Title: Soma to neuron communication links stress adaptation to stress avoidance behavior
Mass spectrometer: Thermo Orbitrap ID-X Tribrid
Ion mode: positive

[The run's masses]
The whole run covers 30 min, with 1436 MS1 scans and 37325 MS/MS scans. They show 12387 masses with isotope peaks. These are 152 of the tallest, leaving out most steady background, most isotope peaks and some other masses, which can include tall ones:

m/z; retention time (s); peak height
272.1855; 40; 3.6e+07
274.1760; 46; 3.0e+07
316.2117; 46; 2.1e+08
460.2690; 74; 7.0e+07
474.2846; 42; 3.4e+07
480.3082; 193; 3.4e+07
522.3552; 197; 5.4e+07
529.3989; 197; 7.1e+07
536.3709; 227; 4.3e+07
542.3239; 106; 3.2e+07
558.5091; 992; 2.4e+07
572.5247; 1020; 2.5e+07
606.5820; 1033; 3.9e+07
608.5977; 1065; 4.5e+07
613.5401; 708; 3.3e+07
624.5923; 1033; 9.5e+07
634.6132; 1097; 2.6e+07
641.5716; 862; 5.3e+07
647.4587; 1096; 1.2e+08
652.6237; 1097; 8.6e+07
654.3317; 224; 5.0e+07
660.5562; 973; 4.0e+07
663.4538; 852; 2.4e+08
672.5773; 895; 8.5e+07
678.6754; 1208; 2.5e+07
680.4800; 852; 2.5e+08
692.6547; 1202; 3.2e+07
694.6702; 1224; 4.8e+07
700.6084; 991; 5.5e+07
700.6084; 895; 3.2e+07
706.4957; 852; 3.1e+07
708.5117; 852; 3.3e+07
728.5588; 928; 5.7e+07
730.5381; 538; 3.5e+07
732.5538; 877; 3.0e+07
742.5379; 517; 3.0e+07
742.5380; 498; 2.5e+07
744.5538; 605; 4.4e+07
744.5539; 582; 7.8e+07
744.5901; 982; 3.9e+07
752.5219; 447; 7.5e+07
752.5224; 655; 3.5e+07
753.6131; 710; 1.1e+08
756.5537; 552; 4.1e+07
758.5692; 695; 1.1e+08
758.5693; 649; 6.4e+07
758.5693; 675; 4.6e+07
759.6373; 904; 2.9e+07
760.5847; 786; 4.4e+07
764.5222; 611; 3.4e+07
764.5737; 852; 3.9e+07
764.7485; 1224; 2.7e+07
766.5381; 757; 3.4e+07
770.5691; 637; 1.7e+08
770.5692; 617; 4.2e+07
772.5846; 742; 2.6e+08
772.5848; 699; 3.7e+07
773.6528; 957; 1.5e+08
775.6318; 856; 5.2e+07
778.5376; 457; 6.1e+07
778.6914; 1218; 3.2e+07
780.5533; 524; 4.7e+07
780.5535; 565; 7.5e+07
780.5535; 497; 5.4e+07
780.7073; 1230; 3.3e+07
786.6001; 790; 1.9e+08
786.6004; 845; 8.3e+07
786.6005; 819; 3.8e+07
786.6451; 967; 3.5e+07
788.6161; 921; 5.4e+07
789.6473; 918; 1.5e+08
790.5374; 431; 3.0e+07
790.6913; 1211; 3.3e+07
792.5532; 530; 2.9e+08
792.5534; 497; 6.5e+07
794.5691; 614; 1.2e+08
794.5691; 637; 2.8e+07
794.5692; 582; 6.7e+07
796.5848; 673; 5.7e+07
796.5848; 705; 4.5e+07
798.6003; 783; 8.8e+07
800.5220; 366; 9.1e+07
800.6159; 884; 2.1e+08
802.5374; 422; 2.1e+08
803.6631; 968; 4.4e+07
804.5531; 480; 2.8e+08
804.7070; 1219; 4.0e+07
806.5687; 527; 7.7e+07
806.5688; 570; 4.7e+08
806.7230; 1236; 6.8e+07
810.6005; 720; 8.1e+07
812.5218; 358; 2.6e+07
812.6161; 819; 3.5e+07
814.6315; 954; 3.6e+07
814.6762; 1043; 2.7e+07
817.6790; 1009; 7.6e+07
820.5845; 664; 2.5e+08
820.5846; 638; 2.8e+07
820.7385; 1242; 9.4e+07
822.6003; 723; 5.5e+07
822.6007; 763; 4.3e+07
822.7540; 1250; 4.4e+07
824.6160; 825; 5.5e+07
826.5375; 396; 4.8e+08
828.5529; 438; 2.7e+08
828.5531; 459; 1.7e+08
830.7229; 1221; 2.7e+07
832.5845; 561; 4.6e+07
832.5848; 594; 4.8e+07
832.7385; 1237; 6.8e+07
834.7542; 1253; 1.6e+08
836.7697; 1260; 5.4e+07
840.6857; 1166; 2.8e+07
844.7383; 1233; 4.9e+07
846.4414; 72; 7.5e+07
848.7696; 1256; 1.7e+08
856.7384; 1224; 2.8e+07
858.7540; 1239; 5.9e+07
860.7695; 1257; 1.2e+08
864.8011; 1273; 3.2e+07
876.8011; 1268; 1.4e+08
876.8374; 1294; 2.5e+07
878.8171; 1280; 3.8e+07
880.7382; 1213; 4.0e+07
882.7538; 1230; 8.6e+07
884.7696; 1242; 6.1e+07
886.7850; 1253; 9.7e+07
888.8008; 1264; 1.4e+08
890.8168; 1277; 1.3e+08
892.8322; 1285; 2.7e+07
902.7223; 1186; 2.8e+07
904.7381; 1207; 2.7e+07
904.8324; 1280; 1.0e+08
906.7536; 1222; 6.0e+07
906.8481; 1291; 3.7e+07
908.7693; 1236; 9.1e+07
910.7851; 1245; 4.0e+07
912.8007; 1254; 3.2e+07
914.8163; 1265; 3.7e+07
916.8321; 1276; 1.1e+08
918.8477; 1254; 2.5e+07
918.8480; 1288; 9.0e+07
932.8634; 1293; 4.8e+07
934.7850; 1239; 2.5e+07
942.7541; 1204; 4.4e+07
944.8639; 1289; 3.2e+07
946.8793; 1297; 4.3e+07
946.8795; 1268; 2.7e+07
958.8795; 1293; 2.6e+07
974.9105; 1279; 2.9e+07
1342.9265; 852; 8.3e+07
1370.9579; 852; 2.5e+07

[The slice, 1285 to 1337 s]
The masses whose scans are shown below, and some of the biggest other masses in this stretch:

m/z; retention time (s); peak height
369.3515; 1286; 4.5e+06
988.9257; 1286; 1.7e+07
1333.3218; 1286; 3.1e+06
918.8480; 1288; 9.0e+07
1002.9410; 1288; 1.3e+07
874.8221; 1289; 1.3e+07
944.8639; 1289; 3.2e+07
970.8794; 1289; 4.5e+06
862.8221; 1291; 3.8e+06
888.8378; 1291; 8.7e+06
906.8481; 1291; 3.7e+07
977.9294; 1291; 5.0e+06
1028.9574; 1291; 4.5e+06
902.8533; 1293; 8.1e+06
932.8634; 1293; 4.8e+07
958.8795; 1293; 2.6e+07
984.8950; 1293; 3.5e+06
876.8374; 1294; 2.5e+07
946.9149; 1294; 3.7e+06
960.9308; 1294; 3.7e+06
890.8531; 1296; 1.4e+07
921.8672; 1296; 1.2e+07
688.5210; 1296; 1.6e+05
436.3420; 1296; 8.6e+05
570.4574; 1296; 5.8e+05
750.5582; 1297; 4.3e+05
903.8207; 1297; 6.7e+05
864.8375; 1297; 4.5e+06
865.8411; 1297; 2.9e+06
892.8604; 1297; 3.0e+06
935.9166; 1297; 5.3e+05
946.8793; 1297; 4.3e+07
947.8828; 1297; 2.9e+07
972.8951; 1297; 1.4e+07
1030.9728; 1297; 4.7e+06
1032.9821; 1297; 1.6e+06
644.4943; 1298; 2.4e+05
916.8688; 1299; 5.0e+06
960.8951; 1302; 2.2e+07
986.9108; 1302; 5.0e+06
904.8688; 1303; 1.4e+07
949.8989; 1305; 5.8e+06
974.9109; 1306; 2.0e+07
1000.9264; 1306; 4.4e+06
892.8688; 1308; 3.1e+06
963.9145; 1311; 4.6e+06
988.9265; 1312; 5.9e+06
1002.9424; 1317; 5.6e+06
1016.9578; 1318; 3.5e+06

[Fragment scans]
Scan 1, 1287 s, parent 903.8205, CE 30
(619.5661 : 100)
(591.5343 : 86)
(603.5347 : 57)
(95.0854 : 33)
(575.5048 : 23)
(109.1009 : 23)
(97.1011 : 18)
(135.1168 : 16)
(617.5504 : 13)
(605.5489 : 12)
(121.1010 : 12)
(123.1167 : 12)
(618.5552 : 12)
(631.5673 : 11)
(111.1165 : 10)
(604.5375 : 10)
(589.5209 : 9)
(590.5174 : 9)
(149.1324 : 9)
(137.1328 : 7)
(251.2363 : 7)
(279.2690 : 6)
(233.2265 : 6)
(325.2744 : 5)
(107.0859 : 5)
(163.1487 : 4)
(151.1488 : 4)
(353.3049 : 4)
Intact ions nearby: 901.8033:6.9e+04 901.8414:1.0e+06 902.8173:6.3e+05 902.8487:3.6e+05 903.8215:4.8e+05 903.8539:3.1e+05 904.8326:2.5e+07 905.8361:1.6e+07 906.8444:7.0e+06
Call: Best ion formula, uncertain: C57H108NO6+.

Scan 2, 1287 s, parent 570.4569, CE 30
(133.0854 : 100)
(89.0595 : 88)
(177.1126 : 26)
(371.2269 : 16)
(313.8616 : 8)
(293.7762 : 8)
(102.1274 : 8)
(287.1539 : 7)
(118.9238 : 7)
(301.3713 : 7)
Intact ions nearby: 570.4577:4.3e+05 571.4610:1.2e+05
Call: Ion C29H64NO9+, likely [M+NH4]+ of C29H60O9; structure open.
Fragment ions:
- 89.0595 = C4H9O2+
- 133.0854 = C6H13O3+
- 177.1126 = C8H17O4+
- 371.2269 = C16H35O9+ (loss of C13H29N)
Chance of each structure for C29H60O9 [M+NH4]+:
- 26% CCCCCCCCCCCC(C)OCCOCCOCCOCCOCCOCCOCCOCCO
- 14% CCCCCCCCCCCCCOCCOCCOCCOCCOCCOCCOCCOCCO
- 4% CCCCCCCCCCC(CC)OCCOCCOCCOCCOCCOCCOCCOCCO (in silico)
- 3% CCCCCCC(CCCCCC)OCCOCCOCCOCCOCCOCCOCCOCCO (in silico)
- 53% other

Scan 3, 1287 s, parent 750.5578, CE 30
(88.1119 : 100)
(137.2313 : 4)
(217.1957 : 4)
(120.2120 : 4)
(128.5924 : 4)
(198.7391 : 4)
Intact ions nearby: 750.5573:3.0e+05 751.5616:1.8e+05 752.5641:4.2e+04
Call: Best ion formula, uncertain: C36H80NO14+. This ion alone may not settle the call.
Fragment ions:
- 88.1119 = C5H14N+

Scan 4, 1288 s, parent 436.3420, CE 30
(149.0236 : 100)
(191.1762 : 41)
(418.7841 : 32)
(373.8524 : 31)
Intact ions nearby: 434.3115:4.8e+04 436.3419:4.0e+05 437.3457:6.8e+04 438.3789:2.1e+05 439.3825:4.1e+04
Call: Best ion formula, uncertain: C26H46NO4+. Some main peaks are unassigned, so the spectrum may be mixed.

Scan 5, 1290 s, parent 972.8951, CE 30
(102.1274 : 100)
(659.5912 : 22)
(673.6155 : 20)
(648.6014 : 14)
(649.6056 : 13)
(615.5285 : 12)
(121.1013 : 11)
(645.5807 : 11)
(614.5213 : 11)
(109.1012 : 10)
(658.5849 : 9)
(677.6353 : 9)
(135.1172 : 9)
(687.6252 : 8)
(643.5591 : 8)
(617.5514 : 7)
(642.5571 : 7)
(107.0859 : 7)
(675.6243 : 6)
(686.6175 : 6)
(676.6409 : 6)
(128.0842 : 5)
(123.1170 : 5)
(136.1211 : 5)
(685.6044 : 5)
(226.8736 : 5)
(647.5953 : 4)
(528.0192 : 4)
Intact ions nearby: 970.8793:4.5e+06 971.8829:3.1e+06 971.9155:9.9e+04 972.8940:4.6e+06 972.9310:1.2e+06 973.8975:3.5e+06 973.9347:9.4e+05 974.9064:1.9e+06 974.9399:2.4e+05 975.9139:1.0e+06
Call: Ion formula C62H118NO6+; adduct and structure open. Class: Glycerolipids.
Fragment ions:
- 107.0859 = C8H11+
- 109.1012 = C8H13+
- 121.1013 = C9H13+
- 123.1170 = C9H15+
- 135.1172 = C10H15+
- 645.5807 = C42H77O4+
- 647.5953 = C42H79O4+
- 687.6252 = C45H83O4+

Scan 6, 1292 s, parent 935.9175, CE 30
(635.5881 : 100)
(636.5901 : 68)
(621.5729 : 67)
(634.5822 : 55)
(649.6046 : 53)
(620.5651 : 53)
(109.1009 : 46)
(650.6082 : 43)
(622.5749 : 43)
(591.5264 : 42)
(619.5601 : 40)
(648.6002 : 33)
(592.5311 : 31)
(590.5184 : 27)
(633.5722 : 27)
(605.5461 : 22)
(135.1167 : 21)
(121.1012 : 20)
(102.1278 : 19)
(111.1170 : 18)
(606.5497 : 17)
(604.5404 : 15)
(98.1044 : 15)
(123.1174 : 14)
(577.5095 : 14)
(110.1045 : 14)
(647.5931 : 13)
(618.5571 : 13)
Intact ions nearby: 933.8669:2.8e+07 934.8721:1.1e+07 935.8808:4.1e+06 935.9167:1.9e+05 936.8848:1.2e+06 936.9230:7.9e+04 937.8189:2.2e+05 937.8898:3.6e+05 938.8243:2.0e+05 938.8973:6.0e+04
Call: Fragments with one fitting formula: 135.1167 C10H15+, 121.1012 C9H13+, 111.1170 C8H15+, 109.1009 C8H13+, 102.1278 C6H16N+. The spectrum may be mixed.

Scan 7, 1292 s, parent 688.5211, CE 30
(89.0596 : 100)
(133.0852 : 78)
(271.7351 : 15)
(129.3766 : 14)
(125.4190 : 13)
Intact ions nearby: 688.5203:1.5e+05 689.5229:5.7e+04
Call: Best ion formula, uncertain: C34H74NO12+.
Fragment ions:
- 89.0596 = C4H9O2+
- 133.0852 = C6H13O3+
Chance of each structure for C34H70O12 [M+NH4]+:
- 15% CCCCCCCCCCCCOCCOCCOCCOCCOCCOCCOCCOCCOCCOCCOCCO
- 85% other

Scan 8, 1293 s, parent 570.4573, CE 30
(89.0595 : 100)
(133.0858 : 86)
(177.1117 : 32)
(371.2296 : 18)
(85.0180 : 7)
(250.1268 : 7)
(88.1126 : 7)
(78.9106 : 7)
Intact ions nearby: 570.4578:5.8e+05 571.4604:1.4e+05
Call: Ion C29H64NO9+, likely [M+NH4]+ of C29H60O9; structure open.
Fragment ions:
- 89.0595 = C4H9O2+
- 133.0858 = C6H13O3+
- 177.1117 = C8H17O4+
Chance of each structure for C29H60O9 [M+NH4]+:
- 26% CCCCCCCCCCCC(C)OCCOCCOCCOCCOCCOCCOCCOCCO
- 14% CCCCCCCCCCCCCOCCOCCOCCOCCOCCOCCOCCOCCO
- 4% CCCCCCCCCCC(CC)OCCOCCOCCOCCOCCOCCOCCOCCO (in silico)
- 3% CCCCCCC(CCCCCC)OCCOCCOCCOCCOCCOCCOCCOCCO (in silico)
- 53% other

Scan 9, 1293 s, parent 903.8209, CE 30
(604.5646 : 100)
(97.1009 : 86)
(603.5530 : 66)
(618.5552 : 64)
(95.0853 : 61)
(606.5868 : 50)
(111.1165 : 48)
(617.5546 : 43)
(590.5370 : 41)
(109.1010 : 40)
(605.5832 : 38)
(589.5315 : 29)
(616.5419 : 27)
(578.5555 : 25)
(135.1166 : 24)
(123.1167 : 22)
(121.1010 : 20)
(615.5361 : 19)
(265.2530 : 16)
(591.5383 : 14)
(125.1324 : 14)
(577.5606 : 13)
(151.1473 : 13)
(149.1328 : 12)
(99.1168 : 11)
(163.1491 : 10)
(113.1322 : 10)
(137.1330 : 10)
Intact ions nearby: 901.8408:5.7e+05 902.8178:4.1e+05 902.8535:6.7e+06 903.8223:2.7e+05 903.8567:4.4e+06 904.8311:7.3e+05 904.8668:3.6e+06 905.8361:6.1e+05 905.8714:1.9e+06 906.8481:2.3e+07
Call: Ion formula C57H108NO6+; adduct and structure open. Class: Glycerolipids. What was isolated is the M+1 isotope of that ion. The spectrum may be mixed.

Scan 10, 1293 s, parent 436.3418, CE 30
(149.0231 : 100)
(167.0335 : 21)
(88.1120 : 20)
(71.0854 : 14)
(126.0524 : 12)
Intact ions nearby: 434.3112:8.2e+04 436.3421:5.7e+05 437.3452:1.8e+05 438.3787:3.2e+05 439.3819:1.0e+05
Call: Ion C26H46NO4+, likely [M+NH4]+ of C26H42O4; structure open.
Fragment ions:
- 71.0854 = C5H11+
- 149.0231 = C8H5O3+
- 167.0335 = C8H7O4+
Chance of each structure for C26H42O4 [M+NH4]+:
- 11% Dinonyl phthalate, CCCCCCCCCOC(=O)c1ccccc1C(=O)OCCCCCCCCC
- 5% Octyl decyl phthalate, CCCCCCCCCCOC(=O)c1ccccc1C(=O)OCCCCCCCC
- 4% 1-O-heptyl 2-O-undecyl benzene-1,2-dicarboxylate, CCCCCCCCCCCOC(=O)c1ccccc1C(=O)OCCCCCCC
- 3% bis(2-ethylheptyl) benzene-1,2-dicarboxylate, CCCCCC(CC)COC(=O)c1ccccc1C(=O)OCC(CC)CCCCC
- 77% other

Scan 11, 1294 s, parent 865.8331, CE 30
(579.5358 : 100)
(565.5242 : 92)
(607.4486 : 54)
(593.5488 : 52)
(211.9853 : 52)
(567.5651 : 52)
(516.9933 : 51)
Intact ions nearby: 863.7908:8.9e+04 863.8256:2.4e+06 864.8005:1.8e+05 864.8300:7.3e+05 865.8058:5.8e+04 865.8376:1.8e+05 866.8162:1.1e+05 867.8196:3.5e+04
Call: Best ion formula, uncertain: C54H109N2O5+. This ion alone may not settle the call.

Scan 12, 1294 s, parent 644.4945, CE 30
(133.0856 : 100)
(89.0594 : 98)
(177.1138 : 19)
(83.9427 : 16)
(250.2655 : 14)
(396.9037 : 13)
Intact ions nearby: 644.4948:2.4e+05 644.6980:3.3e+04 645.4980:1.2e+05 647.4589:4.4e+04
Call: Ion C32H70NO11+, likely [M+NH4]+ of C32H66O11; structure open. Class: Organooxygen compounds.
Fragment ions:
- 89.0594 = C4H9O2+
- 133.0856 = C6H13O3+
- 177.1138 = C11H15NO+•
Chance of each structure for C32H66O11 [M+NH4]+:
- 37% CCCCCCCCCCCCOCCOCCOCCOCCOCCOCCOCCOCCOCCOCCO
- 6% CC(C)CC(C)CC(CC(C)C)OCCOCCOCCOCCOCCOCCOCCOCCOCCOCCO
- 4% CCCCCCCCCCC(C)OCCOCCOCCOCCOCCOCCOCCOCCOCCOCCO (in silico)
- 53% other

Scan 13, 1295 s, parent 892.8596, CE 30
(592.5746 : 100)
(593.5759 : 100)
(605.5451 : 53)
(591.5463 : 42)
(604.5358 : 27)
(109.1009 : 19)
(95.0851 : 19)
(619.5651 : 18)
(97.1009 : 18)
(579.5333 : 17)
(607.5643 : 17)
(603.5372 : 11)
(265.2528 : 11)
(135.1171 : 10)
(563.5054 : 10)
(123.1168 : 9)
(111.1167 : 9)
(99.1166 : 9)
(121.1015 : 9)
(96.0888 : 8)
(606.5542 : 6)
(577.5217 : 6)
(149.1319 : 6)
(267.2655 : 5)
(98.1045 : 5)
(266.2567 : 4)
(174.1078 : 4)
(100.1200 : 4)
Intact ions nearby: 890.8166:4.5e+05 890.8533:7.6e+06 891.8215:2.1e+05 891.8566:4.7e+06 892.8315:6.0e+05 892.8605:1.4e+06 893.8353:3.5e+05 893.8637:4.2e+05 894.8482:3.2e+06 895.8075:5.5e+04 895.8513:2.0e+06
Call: Ion formula C57H112NO5+; adduct and structure open. What was isolated is the M+2 isotope of that ion.

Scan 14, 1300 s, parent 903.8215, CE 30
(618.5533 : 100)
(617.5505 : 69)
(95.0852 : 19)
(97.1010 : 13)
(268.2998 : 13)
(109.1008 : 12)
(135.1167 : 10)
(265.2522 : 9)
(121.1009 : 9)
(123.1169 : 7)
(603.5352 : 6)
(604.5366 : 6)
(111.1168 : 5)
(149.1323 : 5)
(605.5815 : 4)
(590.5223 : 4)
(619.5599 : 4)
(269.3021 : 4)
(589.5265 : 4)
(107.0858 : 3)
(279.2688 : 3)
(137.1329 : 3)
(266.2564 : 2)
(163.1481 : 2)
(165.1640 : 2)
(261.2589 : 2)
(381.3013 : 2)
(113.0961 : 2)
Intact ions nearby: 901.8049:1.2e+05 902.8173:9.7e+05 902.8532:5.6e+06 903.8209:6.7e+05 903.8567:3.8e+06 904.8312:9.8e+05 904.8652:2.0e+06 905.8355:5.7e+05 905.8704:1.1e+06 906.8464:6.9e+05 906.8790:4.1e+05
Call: Ion formula C57H108NO6+; adduct and structure open. Class: Glycerolipids. What was isolated is the M+1 isotope of that ion. The spectrum may be mixed.

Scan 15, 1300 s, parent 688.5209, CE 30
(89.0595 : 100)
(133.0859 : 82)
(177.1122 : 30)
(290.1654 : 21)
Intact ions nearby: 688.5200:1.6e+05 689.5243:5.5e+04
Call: [M+NH4]+ of C34H70O12; a weak lead is CCCCCCCCCCCCOCCOCCOCCOCCOCCOCCOCCOCCOCCOCCOCCO or something close to it. Class: Organooxygen compounds.
Fragment ions:
- 89.0595 = C4H9O2+
- 133.0859 = C6H13O3+
- 177.1122 = C8H17O4+
- 290.1654 = C21H22O+•

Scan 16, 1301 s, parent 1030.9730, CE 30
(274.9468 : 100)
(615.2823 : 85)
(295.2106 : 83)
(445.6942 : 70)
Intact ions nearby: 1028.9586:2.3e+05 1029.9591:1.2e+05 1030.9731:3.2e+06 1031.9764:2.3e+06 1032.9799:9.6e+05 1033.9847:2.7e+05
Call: Best ion formula, uncertain: C66H128NO6+. This scan alone may not settle the call. Some main peaks are unassigned, so the spectrum may be mixed.

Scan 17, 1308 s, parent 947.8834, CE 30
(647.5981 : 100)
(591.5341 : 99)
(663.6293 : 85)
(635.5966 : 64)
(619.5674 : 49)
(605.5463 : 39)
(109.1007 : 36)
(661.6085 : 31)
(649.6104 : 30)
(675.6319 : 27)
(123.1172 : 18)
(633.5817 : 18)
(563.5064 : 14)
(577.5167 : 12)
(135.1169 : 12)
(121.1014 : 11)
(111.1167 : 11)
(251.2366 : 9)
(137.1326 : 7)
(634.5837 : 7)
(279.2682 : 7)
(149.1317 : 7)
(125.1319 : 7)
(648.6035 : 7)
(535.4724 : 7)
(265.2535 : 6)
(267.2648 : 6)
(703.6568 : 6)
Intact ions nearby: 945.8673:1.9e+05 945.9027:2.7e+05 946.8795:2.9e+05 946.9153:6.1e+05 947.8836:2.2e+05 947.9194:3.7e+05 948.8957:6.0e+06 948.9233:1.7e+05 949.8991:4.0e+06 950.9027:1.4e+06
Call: Ion formula C60H116NO6+; adduct and structure open. Class: Glycerolipids. What was isolated is the M+1 isotope of that ion. The spectrum may be mixed.

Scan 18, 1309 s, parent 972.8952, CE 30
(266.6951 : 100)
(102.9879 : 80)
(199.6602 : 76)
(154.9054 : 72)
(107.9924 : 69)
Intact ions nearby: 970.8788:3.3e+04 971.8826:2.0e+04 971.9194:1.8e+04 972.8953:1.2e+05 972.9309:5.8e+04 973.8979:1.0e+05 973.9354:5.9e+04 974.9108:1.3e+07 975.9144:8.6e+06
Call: Best ion formula, uncertain: C62H118NO6+. Some main peaks are unassigned, so the spectrum may be mixed.

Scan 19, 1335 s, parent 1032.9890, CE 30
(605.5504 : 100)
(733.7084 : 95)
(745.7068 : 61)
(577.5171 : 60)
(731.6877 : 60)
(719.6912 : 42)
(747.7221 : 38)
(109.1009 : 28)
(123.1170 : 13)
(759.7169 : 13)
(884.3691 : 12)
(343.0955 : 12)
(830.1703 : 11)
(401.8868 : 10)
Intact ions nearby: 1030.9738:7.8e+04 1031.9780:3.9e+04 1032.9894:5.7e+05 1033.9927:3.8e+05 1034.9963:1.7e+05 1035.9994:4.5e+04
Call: Ion C66H130NO6+, likely [M+NH4]+ of C66H126O6; structure open.
Fragment ions:
- 109.1009 = C8H13+
- 123.1170 = C9H15+
- 577.5171 = C37H69O4+
- 605.5504 = C39H73O4+
- 719.6912 = C47H91O4+
- 731.6877 = C48H91O4+
- 745.7068 = C49H93O4+
- 747.7221 = C49H95O4+

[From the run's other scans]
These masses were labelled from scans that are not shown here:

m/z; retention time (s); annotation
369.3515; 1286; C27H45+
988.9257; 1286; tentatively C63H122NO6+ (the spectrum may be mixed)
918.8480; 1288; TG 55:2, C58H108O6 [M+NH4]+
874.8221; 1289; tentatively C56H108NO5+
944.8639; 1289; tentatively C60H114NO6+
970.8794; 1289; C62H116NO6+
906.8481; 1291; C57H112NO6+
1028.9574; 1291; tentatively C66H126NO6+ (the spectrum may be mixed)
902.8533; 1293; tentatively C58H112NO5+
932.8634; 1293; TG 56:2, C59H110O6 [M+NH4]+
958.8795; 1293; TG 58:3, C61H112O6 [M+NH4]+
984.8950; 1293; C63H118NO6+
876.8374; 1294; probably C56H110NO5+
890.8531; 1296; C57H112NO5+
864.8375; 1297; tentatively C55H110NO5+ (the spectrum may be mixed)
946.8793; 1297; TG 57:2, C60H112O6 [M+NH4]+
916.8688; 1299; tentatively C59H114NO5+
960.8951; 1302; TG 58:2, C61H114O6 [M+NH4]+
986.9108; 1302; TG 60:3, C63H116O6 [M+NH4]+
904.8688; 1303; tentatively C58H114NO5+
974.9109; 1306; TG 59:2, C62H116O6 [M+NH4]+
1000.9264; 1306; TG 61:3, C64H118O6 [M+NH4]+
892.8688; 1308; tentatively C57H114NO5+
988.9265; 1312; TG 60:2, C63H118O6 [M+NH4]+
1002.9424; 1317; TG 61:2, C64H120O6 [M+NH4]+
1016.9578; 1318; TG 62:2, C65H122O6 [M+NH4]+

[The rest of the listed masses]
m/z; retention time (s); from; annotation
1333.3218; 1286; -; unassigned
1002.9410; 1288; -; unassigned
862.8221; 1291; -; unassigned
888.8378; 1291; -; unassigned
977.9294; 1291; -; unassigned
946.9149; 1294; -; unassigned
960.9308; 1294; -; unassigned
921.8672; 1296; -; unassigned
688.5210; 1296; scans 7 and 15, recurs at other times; tentatively CCCCCCCCCCCCOCCOCCOCCOCCOCCOCCOCCOCCOCCOCCOCCO or an isomer, C34H70O12 [M+NH4]+, usually a lab contaminant (perhaps background, or a peak's tail)
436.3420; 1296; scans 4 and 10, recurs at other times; probably C26H42O4 [M+NH4]+ (perhaps background, or a peak's tail)
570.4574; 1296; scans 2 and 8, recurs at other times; probably C29H60O9 [M+NH4]+ (perhaps background, or a peak's tail)
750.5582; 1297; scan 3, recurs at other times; tentatively C36H80NO14+ (perhaps background, or a peak's tail)
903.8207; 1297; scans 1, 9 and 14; perhaps an isotope peak of C57H108NO6+
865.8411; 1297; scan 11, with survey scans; probably an isotope peak of 864.8375, and not the ion that its scan alone suggests
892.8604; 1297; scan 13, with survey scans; probably an isotope peak of 890.8531
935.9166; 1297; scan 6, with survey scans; probably an isotope peak of 934.9118
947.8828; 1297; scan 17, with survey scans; probably an isotope peak of 946.8793
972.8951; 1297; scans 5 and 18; C62H118NO6+
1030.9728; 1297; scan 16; tentatively C66H128NO6+ (the spectrum may be mixed)
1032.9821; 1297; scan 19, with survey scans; probably an isotope peak of 1030.9728, and not the ion that its scan alone suggests
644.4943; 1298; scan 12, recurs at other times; probably C32H66O11 [M+NH4]+ (perhaps background, or a peak's tail)
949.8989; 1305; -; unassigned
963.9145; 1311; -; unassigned